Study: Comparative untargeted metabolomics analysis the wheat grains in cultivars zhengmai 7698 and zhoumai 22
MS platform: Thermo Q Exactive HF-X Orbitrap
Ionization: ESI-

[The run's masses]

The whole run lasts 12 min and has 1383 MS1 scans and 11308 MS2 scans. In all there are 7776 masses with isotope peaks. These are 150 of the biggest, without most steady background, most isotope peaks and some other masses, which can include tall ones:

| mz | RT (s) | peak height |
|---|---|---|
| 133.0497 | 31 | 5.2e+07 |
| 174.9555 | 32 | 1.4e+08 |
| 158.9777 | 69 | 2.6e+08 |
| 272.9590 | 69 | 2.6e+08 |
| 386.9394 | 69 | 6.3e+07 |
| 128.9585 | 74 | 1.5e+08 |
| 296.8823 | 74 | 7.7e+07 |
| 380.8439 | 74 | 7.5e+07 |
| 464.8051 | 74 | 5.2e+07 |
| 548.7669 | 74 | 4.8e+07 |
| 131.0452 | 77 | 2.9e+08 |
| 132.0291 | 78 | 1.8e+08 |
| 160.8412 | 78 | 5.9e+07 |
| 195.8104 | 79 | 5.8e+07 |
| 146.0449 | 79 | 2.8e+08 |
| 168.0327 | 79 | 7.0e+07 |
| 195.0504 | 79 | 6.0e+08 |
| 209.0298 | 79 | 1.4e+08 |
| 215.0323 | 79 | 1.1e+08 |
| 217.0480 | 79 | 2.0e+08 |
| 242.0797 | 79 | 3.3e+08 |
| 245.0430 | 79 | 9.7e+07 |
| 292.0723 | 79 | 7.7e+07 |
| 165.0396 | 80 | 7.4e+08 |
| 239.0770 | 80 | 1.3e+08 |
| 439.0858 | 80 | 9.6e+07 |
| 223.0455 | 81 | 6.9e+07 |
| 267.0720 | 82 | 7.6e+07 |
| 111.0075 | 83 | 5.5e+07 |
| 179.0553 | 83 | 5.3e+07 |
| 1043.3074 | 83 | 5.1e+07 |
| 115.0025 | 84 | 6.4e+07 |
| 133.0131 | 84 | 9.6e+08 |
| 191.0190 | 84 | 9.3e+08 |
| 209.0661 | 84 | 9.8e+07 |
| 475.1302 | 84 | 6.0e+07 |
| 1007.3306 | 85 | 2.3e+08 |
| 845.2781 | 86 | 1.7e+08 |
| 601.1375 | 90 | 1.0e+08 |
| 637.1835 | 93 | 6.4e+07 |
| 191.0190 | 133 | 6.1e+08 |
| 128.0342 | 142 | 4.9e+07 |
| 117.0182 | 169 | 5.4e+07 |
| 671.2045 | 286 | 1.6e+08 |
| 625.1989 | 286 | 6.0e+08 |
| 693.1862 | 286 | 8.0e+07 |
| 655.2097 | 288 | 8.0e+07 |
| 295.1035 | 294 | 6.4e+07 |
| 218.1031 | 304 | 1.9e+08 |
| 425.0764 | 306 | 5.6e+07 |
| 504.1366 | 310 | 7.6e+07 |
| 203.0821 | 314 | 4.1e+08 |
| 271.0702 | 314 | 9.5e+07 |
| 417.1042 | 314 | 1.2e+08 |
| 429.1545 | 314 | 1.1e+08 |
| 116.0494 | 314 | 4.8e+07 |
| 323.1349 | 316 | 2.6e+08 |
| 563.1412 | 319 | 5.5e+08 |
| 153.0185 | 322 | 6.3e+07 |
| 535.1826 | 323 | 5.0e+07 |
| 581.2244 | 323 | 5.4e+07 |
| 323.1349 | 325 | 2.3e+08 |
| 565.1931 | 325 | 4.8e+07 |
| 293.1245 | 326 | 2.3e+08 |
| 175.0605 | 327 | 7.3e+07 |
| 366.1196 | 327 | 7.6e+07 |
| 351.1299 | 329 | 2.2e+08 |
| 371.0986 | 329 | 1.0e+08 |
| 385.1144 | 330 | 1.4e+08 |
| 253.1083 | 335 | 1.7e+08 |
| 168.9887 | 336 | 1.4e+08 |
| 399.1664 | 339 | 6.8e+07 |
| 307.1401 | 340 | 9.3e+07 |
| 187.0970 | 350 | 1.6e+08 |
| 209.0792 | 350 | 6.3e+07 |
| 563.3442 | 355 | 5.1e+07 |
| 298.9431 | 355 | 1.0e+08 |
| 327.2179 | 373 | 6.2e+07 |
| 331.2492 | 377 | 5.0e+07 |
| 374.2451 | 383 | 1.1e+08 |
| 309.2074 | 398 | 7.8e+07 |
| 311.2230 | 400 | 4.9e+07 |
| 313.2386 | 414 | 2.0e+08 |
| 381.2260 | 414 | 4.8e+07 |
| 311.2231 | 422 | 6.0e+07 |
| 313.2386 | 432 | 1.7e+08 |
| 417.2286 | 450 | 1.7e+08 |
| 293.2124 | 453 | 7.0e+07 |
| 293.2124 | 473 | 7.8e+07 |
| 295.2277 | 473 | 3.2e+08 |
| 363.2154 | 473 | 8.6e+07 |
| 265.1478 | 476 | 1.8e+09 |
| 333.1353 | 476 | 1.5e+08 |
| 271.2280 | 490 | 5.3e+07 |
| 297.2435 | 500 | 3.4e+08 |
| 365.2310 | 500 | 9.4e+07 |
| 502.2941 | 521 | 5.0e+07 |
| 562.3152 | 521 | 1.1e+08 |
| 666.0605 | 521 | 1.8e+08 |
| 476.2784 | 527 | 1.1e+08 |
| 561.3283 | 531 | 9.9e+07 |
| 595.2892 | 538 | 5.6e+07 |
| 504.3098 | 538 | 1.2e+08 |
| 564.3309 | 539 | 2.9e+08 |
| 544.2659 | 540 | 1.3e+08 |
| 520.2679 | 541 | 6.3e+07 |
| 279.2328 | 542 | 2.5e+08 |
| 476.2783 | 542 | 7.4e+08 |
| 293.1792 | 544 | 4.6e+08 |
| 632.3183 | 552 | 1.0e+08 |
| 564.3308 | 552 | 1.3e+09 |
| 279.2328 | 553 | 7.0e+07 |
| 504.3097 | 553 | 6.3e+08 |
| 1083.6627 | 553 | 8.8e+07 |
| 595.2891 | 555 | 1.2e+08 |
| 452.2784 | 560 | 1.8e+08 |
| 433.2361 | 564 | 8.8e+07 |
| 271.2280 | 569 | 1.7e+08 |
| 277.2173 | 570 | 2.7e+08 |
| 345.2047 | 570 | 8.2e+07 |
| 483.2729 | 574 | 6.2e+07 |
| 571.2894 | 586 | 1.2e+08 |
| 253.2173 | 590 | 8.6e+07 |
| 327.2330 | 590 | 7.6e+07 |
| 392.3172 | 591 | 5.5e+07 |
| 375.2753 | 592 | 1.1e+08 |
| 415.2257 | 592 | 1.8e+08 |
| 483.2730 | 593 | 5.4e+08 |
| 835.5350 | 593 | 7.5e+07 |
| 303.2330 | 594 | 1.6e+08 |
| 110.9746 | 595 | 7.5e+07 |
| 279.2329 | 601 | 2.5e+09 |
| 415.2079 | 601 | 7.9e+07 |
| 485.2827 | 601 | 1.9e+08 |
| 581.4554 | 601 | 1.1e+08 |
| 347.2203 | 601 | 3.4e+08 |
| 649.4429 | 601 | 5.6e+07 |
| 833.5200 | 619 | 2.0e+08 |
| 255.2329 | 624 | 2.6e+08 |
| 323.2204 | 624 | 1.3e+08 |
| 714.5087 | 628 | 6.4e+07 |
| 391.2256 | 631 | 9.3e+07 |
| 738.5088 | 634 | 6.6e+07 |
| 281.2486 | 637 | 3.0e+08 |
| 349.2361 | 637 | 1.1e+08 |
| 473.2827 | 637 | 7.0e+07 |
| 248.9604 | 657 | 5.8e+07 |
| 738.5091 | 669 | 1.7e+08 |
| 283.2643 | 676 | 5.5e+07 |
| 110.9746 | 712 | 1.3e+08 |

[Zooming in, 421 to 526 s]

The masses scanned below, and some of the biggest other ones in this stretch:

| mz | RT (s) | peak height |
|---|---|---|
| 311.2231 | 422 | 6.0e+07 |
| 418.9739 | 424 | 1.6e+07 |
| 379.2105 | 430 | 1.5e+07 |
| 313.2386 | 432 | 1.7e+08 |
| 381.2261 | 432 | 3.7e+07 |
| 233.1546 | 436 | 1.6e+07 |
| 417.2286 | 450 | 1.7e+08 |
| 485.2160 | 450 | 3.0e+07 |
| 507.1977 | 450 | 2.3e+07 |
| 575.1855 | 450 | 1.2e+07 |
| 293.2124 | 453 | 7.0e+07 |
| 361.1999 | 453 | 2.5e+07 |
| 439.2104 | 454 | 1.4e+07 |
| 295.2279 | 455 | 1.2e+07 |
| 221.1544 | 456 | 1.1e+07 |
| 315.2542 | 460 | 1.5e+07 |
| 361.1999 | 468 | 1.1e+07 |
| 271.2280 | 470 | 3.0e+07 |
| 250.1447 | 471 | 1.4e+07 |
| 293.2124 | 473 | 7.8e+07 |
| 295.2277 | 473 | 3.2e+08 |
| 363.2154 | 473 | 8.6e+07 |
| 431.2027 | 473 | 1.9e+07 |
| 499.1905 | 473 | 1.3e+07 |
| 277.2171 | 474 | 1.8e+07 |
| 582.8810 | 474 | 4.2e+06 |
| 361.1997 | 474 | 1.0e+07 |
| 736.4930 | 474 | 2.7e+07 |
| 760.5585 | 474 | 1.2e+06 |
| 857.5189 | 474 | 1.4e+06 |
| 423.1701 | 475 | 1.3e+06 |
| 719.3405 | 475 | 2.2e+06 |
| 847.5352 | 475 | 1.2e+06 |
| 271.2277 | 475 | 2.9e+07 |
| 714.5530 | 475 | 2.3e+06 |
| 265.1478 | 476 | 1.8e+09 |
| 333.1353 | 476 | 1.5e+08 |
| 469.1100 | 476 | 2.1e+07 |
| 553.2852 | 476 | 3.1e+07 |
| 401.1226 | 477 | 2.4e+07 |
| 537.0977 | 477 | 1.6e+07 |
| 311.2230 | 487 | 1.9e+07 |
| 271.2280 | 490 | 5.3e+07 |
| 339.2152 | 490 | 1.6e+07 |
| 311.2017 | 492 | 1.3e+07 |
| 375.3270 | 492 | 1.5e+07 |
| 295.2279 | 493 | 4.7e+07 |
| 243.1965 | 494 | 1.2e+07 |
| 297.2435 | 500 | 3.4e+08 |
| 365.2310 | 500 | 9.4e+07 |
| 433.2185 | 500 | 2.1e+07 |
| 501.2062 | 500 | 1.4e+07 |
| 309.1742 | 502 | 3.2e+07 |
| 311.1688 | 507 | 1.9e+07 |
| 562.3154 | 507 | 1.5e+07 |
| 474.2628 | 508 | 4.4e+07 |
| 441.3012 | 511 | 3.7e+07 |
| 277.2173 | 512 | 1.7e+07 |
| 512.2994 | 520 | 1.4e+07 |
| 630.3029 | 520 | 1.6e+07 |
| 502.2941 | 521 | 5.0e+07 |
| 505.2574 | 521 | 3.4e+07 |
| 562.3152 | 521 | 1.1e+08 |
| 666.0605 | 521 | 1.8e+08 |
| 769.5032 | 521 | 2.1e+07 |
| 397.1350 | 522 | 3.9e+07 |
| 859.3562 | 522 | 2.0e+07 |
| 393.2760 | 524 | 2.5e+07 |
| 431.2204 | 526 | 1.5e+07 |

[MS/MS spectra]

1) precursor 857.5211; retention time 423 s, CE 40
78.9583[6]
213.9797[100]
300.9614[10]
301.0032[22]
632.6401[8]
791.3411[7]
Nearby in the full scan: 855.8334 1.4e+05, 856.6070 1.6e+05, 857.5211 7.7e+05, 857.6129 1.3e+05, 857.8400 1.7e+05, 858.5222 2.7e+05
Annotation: Composition C45H78O13P-; not identified further. A better scan would help confirm this. Much of the strong signal is not assigned to this ion.

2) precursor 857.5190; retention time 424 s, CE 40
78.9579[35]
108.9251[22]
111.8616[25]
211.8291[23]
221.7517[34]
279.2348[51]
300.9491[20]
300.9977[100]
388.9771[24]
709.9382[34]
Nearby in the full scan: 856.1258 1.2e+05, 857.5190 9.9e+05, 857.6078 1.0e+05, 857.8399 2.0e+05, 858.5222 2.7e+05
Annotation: Best ion formula, uncertain: C45H78O13P-.

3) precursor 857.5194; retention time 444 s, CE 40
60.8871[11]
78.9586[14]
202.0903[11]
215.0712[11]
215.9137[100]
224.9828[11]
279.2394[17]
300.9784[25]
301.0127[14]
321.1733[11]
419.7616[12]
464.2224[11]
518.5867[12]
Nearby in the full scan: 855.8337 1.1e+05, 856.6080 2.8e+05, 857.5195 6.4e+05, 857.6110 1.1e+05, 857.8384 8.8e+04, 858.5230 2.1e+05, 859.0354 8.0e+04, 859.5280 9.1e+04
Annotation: Best ion formula, uncertain: C45H78O13P-. A better scan would help confirm this. Much of the strong signal is not assigned to this ion.

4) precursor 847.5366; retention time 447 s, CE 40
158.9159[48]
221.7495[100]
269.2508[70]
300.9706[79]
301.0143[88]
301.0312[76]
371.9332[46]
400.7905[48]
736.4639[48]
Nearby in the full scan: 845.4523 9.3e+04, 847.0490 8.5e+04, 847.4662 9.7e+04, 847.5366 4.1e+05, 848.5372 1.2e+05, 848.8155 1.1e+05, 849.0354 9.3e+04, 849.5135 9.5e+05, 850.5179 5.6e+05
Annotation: Best ion formula, uncertain: C44H80O13P-. A better scan would help confirm this. Much of the strong signal is not assigned to this ion.

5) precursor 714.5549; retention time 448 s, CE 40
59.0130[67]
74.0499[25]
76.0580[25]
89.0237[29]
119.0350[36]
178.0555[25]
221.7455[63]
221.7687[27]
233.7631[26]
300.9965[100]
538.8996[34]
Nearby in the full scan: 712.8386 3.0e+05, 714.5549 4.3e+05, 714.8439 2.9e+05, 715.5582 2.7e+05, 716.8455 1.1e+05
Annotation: Composition C40H76NO9-; not identified further. A better scan would help confirm this.

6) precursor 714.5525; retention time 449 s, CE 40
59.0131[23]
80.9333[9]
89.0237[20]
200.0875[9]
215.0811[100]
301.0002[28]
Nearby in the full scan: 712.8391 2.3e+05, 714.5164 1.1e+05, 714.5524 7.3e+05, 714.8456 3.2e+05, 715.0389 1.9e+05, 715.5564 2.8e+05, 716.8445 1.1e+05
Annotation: Composition C40H76NO9-; not identified further. A better scan would help confirm this.

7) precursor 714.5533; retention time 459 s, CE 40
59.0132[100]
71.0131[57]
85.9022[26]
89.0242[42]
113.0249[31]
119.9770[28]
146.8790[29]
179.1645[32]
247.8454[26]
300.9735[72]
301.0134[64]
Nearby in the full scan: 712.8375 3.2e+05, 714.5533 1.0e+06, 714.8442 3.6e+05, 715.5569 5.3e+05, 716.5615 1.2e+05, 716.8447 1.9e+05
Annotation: Composition C40H76NO9-; not identified further. A better scan would help confirm this.

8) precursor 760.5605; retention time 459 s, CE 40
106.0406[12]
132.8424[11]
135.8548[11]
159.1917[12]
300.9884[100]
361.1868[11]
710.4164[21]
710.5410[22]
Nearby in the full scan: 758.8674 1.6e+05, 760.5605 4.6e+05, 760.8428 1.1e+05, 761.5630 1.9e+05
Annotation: Best ion formula, uncertain: C41H78NO11-. Another ion of the same compound would help confirm this.

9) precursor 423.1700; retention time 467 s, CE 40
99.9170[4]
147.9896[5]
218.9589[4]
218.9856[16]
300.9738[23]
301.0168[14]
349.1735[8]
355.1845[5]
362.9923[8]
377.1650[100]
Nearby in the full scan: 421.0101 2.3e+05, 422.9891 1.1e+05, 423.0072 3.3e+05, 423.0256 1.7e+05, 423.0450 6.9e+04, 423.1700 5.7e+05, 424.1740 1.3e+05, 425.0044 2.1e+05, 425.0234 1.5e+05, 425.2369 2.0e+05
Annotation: Formula candidates: C27H23N2O3- 0.15. The spectrum may be mixed.

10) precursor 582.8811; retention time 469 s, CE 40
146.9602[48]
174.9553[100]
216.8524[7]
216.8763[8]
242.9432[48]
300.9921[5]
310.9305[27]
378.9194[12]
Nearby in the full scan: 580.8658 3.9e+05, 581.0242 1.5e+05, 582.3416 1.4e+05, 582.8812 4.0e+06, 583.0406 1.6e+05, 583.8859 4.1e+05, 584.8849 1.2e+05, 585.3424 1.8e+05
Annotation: Reads as inorganic or metal-containing ion.

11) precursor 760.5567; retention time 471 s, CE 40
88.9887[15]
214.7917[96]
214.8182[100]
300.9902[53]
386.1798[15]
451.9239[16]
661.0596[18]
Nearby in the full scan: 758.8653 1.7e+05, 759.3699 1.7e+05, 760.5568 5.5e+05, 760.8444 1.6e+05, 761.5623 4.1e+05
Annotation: Best ion formula, uncertain: C41H78NO11-. Another ion of the same compound would help confirm this. Much of the strong signal is not assigned to this ion.

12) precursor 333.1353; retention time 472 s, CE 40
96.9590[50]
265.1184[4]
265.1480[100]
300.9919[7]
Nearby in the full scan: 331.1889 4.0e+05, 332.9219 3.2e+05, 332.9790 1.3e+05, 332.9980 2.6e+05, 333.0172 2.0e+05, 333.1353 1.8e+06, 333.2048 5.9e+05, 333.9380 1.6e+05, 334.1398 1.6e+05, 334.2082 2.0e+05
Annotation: Composition C13H26NaO6S-; not identified further. Another ion of the same compound would help confirm this.

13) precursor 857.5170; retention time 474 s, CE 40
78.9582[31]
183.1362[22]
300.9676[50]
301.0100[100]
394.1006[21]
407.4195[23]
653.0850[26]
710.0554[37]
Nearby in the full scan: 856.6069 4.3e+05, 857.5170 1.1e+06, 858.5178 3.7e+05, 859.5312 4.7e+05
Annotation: Best ion formula, uncertain: C45H78O13P-. A better scan would help confirm this. Much of the strong signal is not assigned to this ion.

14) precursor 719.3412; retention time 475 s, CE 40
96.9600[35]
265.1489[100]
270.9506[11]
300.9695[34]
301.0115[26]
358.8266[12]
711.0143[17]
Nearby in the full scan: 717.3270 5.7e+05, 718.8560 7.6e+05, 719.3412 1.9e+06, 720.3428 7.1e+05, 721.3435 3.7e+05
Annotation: Formula candidates: C37H55N2O8S2- 0.34.

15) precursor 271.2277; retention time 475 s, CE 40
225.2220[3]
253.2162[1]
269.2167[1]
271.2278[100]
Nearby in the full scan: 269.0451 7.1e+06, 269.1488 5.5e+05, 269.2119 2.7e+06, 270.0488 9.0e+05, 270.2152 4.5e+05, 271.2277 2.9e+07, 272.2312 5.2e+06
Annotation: Composition C16H31O3-; not identified further.
Peak formulas, by exact mass: 225.2220 = C15H29O- (CH2O2 lost); 253.2162 = C16H29O2- (H2O lost); 271.2278 = precursor

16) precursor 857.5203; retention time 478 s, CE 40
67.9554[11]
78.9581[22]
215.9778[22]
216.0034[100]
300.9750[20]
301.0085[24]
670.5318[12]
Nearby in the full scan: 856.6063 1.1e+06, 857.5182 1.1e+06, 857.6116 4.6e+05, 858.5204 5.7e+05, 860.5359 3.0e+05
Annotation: Likely the lipid PI 36:4 (C45H79O13P, [M-H]-). A better scan would help confirm this.
Peak formulas, by exact mass: 78.9581 = O3P-

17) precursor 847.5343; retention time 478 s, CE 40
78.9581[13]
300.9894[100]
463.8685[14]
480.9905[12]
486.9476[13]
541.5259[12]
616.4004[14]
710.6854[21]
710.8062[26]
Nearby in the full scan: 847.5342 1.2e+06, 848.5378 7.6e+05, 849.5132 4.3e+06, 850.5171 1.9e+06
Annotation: Best ion formula, uncertain: C44H80O13P-. A better scan would help confirm this.
Peak formulas, by exact mass: 78.9581 = O3P-

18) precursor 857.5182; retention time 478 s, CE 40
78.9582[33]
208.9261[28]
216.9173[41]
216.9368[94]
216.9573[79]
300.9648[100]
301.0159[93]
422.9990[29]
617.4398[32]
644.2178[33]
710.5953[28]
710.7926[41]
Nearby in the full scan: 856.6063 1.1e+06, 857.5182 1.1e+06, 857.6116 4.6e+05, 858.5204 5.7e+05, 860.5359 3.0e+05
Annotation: Best ion formula, uncertain: C45H78O13P-. Much of the strong signal is not assigned to this ion.

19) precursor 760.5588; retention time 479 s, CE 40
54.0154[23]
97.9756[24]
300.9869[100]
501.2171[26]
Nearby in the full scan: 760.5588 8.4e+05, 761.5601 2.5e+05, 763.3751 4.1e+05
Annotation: Best ion formula, uncertain: C41H78NO11-. Another ion of the same compound would help confirm this.

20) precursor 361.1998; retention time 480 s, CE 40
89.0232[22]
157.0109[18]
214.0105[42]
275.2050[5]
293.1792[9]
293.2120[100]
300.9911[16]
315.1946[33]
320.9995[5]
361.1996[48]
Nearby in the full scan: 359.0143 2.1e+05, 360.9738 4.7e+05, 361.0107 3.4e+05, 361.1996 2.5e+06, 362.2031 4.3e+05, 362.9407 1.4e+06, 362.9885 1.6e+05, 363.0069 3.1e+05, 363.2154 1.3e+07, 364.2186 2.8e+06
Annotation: Composition C19H30NaO5-; not identified further. Another ion of the same compound would help confirm this.

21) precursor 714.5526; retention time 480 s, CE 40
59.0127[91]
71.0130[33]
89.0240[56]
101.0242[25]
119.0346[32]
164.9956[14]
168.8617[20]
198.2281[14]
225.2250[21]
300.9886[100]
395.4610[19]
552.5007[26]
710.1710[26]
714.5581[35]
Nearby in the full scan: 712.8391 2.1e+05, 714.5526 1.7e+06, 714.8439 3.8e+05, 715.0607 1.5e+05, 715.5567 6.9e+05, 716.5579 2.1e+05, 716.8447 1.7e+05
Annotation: Best ion formula, uncertain: C40H76NO9-. A better scan would help confirm this.
Peak formulas, by exact mass: 59.0127 = C2H3O2-; 71.0130 = C3H3O2-; 89.0240 = C3H5O3-; 101.0242 = C4H5O3-; 119.0346 = C4H7O4-; 395.4610 = C28H59-

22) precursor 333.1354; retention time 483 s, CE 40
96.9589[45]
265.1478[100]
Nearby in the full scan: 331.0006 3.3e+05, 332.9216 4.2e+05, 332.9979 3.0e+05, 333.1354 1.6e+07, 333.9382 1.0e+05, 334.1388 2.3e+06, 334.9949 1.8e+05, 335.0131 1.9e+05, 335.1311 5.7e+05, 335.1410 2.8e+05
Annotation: Composition C13H26NaO6S-; not identified further. Another ion of the same compound would help confirm this.

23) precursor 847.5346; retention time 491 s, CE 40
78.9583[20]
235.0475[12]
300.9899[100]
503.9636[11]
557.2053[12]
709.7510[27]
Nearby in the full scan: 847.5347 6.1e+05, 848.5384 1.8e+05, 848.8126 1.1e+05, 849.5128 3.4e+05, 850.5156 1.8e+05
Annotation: Likely the lipid PI 35:2 (C44H81O13P, [M-H]-). A better scan would help confirm this.
Peak formulas, by exact mass: 78.9583 = O3P-

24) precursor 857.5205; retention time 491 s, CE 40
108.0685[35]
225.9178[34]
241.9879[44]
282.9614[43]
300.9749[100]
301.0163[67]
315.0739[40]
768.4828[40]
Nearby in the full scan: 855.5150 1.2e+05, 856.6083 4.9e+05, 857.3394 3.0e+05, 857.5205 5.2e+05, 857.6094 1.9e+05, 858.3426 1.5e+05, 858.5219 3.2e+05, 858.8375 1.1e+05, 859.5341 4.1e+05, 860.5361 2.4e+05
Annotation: Best ion formula, uncertain: C45H78O13P-. A better scan would help confirm this.

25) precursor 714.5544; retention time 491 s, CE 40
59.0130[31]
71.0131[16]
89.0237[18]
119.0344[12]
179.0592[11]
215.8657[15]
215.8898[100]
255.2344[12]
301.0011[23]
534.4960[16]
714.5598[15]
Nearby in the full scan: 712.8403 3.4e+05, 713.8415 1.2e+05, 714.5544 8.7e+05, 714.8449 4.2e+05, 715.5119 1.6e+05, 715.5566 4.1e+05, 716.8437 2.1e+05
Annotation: Best ion formula, uncertain: C40H76NO9-. A better scan would help confirm this.

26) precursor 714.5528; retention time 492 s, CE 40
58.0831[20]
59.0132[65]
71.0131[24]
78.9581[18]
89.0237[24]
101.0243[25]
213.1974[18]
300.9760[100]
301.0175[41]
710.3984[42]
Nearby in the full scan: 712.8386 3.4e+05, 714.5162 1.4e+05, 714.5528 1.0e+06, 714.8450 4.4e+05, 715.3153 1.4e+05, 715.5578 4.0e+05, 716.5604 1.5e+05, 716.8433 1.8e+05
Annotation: Best ion formula, uncertain: C40H76NO9-. Much of the strong signal is not assigned to this ion.

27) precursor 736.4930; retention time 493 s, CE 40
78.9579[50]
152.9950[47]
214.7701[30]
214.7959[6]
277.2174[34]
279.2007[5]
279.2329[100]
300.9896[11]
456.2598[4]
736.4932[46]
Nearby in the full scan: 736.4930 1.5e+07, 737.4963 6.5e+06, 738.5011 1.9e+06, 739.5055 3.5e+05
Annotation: Composition C41H71NO8P-; not identified further.

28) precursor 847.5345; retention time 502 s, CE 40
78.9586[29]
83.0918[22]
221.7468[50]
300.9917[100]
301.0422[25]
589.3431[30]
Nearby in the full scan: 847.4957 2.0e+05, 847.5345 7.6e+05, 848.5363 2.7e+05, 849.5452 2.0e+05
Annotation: Best ion formula, uncertain: C44H80O13P-. A better scan would help confirm this.

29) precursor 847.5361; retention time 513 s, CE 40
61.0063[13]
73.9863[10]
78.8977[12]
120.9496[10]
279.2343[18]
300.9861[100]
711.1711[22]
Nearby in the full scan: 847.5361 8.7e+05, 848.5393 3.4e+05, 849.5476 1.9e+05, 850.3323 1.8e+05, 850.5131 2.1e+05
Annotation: Best ion formula, uncertain: C44H80O13P-. A better scan would help confirm this.

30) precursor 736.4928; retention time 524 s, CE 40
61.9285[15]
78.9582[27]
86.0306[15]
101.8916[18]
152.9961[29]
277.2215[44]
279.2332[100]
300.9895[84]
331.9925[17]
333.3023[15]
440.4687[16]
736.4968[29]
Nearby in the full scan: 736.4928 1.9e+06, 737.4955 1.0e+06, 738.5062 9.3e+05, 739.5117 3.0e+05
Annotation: Best ion formula, uncertain: C41H71NO8P-. A better scan would help confirm this.

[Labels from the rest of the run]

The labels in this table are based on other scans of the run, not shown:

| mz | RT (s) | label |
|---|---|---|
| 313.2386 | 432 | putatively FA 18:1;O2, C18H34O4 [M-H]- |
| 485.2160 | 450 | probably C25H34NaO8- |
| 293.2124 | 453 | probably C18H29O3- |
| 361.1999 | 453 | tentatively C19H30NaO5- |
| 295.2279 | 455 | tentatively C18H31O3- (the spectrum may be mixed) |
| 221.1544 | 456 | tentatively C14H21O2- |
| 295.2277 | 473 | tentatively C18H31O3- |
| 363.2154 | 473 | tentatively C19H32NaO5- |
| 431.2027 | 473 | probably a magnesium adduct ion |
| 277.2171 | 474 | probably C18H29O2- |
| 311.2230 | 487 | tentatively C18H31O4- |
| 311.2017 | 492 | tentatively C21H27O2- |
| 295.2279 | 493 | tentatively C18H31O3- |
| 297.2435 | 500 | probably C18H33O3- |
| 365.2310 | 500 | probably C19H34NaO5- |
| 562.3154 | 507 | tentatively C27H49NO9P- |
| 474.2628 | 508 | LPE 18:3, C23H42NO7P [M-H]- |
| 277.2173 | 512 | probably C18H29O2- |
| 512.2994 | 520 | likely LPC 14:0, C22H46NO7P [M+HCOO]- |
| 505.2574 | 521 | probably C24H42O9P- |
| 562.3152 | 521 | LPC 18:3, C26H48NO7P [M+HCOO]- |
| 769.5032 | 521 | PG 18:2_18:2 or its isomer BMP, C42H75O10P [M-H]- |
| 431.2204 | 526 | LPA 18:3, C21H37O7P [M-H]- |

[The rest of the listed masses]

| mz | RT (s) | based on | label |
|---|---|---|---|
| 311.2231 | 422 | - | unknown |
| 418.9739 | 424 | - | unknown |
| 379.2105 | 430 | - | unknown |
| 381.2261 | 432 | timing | probably [M-H+HCOONa]- of the molecule that gives 313.2386 (putatively FA 18:1;O2) |
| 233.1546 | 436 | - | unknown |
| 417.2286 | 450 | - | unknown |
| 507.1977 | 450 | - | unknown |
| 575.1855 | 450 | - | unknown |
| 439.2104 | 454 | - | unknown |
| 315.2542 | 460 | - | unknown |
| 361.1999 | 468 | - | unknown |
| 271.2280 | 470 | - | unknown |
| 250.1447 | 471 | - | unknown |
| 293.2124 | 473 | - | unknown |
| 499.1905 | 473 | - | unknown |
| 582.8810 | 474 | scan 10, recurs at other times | probably an inorganic or metal-containing ion (perhaps background, or a peak's tail) |
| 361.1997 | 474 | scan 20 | probably C19H30NaO5- |
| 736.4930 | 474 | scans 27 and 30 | probably C41H71NO8P- |
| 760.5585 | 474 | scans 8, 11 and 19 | tentatively C41H78NO11- |
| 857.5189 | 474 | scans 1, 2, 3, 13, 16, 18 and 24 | likely PI 36:4, C45H79O13P [M-H]- |
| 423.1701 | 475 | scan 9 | unknown |
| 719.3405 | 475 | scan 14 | unknown |
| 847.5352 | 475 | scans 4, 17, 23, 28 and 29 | likely PI 35:2, C44H81O13P [M-H]- |
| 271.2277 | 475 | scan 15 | C16H31O3- |
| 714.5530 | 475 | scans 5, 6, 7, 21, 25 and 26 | probably C40H76NO9- |
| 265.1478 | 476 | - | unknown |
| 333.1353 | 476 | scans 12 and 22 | probably C13H26NaO6S- |
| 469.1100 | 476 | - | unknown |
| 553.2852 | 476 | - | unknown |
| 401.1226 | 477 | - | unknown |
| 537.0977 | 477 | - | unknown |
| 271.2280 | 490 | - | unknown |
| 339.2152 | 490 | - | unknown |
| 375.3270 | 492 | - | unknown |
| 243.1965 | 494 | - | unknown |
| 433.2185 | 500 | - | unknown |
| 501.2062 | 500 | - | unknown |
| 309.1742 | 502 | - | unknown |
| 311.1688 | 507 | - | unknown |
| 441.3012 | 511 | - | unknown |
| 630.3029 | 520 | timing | probably [M+HCOO+HCOONa]- of the molecule that gives 562.3152 (LPC 18:3) |
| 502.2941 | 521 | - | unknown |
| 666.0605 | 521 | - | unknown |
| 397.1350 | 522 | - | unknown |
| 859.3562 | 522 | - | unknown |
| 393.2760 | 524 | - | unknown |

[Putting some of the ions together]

- At 432 s, 2 masses probably come from one molecule, putatively FA 18:1;O2 (C18H34O4): 313.2386 [M-H]- and 381.2261 [M-H+HCOONa]-.
- At 521 s, 2 masses probably come from one molecule, LPC 18:3 (C26H48NO7P): 562.3152 [M+HCOO]- and 630.3029 [M+HCOO+HCOONa]-.